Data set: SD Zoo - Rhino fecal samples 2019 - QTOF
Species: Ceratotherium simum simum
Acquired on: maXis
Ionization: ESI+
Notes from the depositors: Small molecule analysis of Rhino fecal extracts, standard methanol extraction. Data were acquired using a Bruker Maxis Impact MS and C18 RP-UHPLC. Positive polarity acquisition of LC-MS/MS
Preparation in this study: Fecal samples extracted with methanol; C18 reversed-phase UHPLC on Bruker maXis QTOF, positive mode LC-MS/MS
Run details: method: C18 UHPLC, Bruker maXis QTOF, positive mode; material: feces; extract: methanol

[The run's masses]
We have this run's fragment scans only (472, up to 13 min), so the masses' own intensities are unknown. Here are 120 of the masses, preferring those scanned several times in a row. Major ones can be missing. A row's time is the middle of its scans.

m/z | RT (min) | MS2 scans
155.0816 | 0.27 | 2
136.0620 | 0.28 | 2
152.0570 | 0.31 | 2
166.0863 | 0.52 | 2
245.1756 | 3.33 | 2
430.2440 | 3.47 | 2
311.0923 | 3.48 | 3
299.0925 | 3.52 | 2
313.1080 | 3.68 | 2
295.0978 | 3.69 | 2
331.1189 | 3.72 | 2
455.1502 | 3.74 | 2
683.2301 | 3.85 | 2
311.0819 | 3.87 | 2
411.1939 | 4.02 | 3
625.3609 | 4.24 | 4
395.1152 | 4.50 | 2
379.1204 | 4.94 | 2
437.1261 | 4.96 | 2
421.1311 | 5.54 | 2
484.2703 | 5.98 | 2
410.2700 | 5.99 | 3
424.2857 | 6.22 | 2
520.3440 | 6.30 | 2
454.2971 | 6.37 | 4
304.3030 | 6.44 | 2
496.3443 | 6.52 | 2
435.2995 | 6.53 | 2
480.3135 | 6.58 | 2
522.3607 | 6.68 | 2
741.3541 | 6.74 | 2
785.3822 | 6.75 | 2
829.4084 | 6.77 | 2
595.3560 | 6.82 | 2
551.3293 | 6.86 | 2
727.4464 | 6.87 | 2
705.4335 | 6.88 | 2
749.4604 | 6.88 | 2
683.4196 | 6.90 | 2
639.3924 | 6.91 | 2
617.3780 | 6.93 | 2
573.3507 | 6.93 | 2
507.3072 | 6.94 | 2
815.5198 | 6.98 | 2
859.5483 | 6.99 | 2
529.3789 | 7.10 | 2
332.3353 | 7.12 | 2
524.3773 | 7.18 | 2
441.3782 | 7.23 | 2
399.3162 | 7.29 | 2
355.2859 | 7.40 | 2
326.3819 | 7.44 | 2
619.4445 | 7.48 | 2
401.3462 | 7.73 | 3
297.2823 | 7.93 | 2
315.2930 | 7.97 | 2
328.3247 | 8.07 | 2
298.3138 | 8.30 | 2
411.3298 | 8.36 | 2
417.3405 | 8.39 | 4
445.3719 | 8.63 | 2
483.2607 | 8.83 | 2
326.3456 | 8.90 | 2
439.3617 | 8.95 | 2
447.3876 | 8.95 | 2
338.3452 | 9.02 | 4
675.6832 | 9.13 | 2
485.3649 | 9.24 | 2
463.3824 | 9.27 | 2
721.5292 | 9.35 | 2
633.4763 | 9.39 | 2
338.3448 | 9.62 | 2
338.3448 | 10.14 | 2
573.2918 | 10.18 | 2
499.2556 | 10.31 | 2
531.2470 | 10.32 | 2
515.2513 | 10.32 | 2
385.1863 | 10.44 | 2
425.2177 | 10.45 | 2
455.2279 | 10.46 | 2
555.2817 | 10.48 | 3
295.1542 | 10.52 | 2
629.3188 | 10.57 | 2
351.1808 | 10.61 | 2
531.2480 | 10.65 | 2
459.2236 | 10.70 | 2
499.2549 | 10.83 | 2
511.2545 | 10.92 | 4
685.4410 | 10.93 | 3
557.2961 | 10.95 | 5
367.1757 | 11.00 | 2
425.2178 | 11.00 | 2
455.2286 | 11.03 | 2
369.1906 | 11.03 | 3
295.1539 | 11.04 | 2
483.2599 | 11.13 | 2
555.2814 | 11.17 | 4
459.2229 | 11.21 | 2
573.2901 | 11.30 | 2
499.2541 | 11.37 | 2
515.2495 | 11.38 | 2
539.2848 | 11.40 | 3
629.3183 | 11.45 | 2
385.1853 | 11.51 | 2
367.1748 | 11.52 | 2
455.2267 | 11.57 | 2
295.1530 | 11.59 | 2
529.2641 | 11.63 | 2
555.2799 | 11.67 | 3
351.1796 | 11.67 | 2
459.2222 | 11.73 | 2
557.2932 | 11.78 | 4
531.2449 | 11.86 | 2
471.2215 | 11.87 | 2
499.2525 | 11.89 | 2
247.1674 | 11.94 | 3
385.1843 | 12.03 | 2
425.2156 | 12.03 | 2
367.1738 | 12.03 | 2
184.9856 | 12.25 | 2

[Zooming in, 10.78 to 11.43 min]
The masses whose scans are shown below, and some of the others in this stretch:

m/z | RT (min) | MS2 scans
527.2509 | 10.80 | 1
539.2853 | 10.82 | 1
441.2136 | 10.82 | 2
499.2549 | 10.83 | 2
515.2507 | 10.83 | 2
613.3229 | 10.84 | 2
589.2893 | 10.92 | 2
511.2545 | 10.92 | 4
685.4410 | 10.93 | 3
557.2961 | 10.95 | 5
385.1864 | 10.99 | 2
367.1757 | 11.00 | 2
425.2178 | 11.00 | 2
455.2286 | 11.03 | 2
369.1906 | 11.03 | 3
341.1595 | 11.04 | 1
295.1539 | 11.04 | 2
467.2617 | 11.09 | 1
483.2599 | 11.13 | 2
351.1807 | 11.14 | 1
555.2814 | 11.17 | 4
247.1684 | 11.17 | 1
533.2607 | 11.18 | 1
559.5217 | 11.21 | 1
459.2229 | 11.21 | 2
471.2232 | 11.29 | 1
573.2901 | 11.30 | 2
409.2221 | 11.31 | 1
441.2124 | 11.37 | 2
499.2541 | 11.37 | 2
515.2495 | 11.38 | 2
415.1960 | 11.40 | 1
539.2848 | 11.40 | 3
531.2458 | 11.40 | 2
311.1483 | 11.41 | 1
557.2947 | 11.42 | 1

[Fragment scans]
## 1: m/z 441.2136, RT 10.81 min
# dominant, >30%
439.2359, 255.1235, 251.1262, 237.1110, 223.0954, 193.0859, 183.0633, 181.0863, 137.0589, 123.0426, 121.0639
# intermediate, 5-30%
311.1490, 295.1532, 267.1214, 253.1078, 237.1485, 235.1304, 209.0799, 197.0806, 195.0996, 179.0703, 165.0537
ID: Precursor loses C6H10O4 to 295.1532. Ion C20H34NaO9+, likely [M+Na]+ of C20H34O9; structure open. A better scan would help confirm this. Confidence 0.72.

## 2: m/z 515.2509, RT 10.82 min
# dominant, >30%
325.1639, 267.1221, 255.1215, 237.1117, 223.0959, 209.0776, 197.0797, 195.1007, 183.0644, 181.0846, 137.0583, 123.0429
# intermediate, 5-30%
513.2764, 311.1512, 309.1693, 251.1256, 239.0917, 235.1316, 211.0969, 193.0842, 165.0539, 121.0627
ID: Best ion formula, uncertain: C23H40NaO11+. A better scan would help confirm this. Confidence 0.69.

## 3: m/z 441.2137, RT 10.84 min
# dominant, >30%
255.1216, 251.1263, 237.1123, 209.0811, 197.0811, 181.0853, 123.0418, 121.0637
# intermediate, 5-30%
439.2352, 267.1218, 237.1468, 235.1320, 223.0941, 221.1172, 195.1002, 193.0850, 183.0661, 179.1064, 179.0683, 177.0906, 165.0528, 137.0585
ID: Best ion formula, uncertain: C20H34NaO9+. A better scan would help confirm this. Confidence 0.80.

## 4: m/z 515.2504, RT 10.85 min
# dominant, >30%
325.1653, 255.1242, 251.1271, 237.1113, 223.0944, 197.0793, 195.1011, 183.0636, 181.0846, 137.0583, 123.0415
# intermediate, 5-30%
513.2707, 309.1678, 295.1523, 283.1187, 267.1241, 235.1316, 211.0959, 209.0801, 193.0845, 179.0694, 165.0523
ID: Best ion formula, uncertain: C23H40NaO11+. A better scan would help confirm this. Confidence 0.70.

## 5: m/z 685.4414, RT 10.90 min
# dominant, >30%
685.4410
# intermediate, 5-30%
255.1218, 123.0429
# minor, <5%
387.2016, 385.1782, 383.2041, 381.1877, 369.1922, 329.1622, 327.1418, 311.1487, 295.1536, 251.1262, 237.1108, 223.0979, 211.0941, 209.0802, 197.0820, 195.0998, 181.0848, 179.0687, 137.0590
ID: Best ion formula, uncertain: C42H63NaO4P+. This ion alone may not settle the call.

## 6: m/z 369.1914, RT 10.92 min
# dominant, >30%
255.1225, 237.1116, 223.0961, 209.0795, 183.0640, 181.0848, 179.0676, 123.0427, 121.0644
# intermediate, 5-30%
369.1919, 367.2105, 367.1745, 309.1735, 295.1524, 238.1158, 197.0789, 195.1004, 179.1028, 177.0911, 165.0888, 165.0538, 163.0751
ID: Precursor loses C2H4O2 to 309.1735. Best ion formula, uncertain: C19H29O7+. A better scan would help confirm this.

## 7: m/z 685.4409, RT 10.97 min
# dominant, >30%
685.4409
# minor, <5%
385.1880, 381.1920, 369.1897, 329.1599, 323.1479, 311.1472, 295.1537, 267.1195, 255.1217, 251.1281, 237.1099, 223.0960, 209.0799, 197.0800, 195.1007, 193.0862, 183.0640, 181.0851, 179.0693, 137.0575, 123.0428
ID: Best ion formula, uncertain: C42H63NaO4P+. This ion alone may not settle the call.

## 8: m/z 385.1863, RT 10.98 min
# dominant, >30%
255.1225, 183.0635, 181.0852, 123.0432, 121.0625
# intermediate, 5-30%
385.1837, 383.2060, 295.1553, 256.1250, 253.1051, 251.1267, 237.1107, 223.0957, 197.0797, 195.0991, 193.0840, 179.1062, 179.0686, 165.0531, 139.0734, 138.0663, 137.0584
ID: Fragment formulas: 183.0635 C7H12NaO4+, 121.0625 C6H10NaO+. Best ion formula, uncertain: C17H30NaO8+. Confidence 0.60.

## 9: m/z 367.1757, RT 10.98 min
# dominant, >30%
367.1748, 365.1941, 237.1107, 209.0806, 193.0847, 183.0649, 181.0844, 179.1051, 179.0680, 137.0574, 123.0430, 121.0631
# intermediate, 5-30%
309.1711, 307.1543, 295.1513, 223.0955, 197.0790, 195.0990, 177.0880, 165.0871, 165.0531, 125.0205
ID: Precursor loses C2H4O2 to 307.1543. Ion C17H28NaO7+, likely [M+Na]+ of C17H28O7; structure open. A better scan would help confirm this. Confidence 0.77.

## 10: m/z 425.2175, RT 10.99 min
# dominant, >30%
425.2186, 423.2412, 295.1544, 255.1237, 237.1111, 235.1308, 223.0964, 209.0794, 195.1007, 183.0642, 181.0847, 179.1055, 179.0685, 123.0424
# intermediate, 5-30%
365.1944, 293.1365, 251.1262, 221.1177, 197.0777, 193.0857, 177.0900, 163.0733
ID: Ion C20H34NaO8+, likely [M+Na]+ of C20H34O8; structure open. Confidence 0.78.

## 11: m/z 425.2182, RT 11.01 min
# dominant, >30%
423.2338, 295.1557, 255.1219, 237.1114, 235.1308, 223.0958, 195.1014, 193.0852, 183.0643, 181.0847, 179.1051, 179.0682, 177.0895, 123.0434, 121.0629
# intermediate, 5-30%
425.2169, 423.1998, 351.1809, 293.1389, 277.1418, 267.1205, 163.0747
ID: Ion C20H34NaO8+, likely [M+Na]+ of C20H34O8; structure open. Confidence 0.89.

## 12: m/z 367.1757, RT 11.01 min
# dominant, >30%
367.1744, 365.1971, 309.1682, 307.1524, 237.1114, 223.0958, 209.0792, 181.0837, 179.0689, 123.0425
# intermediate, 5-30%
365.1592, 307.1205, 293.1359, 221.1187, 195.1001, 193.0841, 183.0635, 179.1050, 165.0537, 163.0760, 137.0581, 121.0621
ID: Precursor loses C6H10O4 to 221.1187. Ion C17H28NaO7+, likely [M+Na]+ of C17H28O7; structure open. A better scan would help confirm this. Confidence 0.75.

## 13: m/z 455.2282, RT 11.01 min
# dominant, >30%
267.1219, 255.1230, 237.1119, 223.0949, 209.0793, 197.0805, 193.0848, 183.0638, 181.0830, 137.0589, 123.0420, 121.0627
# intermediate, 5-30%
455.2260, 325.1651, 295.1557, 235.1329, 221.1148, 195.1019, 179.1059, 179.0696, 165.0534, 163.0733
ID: Best ion formula, uncertain: C21H36NaO9+. A better scan would help confirm this. Confidence 0.79.

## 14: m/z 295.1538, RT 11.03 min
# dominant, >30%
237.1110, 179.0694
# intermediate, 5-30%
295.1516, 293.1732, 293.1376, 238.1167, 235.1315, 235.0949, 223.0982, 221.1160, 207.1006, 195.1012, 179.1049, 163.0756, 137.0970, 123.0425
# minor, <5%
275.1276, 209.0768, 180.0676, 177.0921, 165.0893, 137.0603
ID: Best ion formula, uncertain: C14H24NaO5+. Confidence 0.80.
Candidates for C14H24O5 [M+Na]+, with the chance of each: 1,2-bis[(4S)-2,2-dimethyl-1,3-dioxolan-4-yl]but-3-en-2-ol, C=CC(O)(CC1COC(C)(C)O1)C1COC(C)(C)O1: 0.16 | not listed: 0.84

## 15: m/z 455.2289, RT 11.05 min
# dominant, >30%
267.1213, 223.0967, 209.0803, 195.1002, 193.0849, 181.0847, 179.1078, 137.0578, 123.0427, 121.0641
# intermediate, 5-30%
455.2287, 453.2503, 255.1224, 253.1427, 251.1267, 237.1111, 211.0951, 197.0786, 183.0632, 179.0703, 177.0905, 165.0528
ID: Best ion formula, uncertain: C21H36NaO9+. A better scan would help confirm this. Confidence 0.79.

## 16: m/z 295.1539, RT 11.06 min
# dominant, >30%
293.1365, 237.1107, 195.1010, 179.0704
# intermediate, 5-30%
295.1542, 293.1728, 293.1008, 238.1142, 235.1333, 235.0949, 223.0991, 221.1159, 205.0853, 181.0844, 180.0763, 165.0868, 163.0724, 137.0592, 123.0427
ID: Precursor loses C2H4O2 to 235.1333. Best ion formula, uncertain: C14H24NaO5+. Confidence 0.80.
Candidates for C14H24O5 [M+Na]+, with the chance of each: 1,2-bis[(4S)-2,2-dimethyl-1,3-dioxolan-4-yl]but-3-en-2-ol, C=CC(O)(CC1COC(C)(C)O1)C1COC(C)(C)O1: 0.16 | not listed: 0.84

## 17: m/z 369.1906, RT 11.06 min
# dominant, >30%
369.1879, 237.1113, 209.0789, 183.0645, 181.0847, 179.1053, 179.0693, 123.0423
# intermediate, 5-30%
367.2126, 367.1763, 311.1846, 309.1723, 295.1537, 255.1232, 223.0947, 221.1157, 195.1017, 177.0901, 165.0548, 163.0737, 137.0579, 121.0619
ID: Precursor loses C2H4O2 to 309.1723. Best ion formula, uncertain: C19H29O7+. A better scan would help confirm this.

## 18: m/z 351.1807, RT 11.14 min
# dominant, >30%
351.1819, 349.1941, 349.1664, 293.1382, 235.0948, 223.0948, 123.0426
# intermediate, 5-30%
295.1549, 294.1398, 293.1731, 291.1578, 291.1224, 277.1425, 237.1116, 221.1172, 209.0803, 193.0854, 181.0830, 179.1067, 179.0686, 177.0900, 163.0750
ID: Ion C17H28NaO6+, likely [M+Na]+ of C17H28O6; structure open. Confidence 0.82.

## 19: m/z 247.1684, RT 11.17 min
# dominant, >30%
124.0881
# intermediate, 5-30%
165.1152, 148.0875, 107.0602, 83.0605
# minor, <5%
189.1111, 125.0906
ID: Assigned product ions: 165.1152 C8H13N4+, 148.0875 C8H10N3+, 124.0881 C6H10N3+, 107.0602 C6H7N2+. Best ion formula, uncertain: C12H19N6+. Confidence 0.74.

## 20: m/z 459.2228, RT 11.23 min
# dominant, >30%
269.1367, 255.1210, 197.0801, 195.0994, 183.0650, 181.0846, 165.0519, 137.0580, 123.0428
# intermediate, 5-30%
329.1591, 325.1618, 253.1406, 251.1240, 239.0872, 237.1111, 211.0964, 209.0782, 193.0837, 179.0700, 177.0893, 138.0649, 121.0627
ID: Best ion formula, uncertain: C20H36NaO10+. This ion alone may not settle the call. Confidence 0.74.

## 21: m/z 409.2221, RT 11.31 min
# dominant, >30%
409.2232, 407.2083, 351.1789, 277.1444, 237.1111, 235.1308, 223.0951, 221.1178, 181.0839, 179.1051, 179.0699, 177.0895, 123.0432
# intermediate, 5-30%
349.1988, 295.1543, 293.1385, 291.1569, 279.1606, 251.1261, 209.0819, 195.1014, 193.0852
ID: Tentatively CN(c1ccc(C=CCC(NC(=O)C2CCCCC2)C(=O)O)cc1)c1ncccn1 (C23H28N4O3, [M+H]+). A better scan would help confirm this. Confidence 0.54.
Candidates for C23H28N4O3 [M+H]+, with the chance of each: CN(c1ccc(C=CCC(NC(=O)C2CCCCC2)C(=O)O)cc1)c1ncccn1: 0.54 | not listed: 0.46

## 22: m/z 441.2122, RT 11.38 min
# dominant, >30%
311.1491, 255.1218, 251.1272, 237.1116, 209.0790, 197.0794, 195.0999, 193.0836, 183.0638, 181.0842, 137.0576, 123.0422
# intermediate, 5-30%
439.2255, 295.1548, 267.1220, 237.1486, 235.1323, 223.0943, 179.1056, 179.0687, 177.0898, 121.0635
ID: Precursor loses C6H10O4 to 295.1548. Best ion formula, uncertain: C20H34NaO9+. A better scan would help confirm this. Confidence 0.78.

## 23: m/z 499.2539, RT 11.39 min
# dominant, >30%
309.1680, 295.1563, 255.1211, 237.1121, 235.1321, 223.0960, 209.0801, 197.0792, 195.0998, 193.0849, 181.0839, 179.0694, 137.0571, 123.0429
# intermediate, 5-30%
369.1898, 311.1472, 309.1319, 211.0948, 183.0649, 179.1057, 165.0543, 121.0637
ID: Best ion formula, uncertain: C23H40NaO10+. A better scan would help confirm this. Confidence 0.71.

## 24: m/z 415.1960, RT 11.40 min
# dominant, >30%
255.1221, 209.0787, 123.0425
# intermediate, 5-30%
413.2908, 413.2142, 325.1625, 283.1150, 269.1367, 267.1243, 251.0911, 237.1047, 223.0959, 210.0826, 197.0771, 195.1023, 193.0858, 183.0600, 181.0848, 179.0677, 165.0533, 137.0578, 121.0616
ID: Precursor loses C6H10O4 to 269.1367. Best ion formula, uncertain: C18H32NaO9+. This ion alone may not settle the call. Confidence 0.66.

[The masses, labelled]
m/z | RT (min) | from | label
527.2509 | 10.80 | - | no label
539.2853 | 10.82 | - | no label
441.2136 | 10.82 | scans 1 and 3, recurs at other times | probably C20H34O9 [M+Na]+ (perhaps background, or a peak's tail)
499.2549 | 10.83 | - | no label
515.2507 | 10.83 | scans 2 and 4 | tentatively C23H40NaO11+
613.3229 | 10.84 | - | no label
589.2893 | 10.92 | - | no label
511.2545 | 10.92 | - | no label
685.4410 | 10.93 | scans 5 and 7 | tentatively C42H63NaO4P+
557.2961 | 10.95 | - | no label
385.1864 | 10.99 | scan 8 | tentatively C17H30NaO8+
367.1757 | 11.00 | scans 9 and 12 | probably C17H28O7 [M+Na]+
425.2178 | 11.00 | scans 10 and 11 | probably C20H34O8 [M+Na]+
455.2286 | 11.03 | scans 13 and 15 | tentatively C21H36NaO9+
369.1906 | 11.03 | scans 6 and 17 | tentatively C19H29O7+
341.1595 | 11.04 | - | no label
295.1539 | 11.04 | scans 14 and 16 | tentatively C14H24NaO5+
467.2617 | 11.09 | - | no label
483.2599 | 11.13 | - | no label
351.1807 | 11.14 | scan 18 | probably C17H28O6 [M+Na]+
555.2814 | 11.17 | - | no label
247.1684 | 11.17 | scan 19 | tentatively C12H19N6+
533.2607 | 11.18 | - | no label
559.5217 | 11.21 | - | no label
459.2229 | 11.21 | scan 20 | tentatively C20H36NaO10+
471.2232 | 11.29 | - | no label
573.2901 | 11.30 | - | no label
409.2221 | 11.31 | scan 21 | tentatively CN(c1ccc(C=CCC(NC(=O)C2CCCCC2)C(=O)O)cc1)c1ncccn1, C23H28N4O3 [M+H]+
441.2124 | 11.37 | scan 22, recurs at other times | tentatively C20H34NaO9+ (perhaps background, or a peak's tail)
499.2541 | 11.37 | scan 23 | tentatively C23H40NaO10+
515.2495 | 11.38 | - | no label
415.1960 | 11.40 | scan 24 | tentatively C18H32NaO9+
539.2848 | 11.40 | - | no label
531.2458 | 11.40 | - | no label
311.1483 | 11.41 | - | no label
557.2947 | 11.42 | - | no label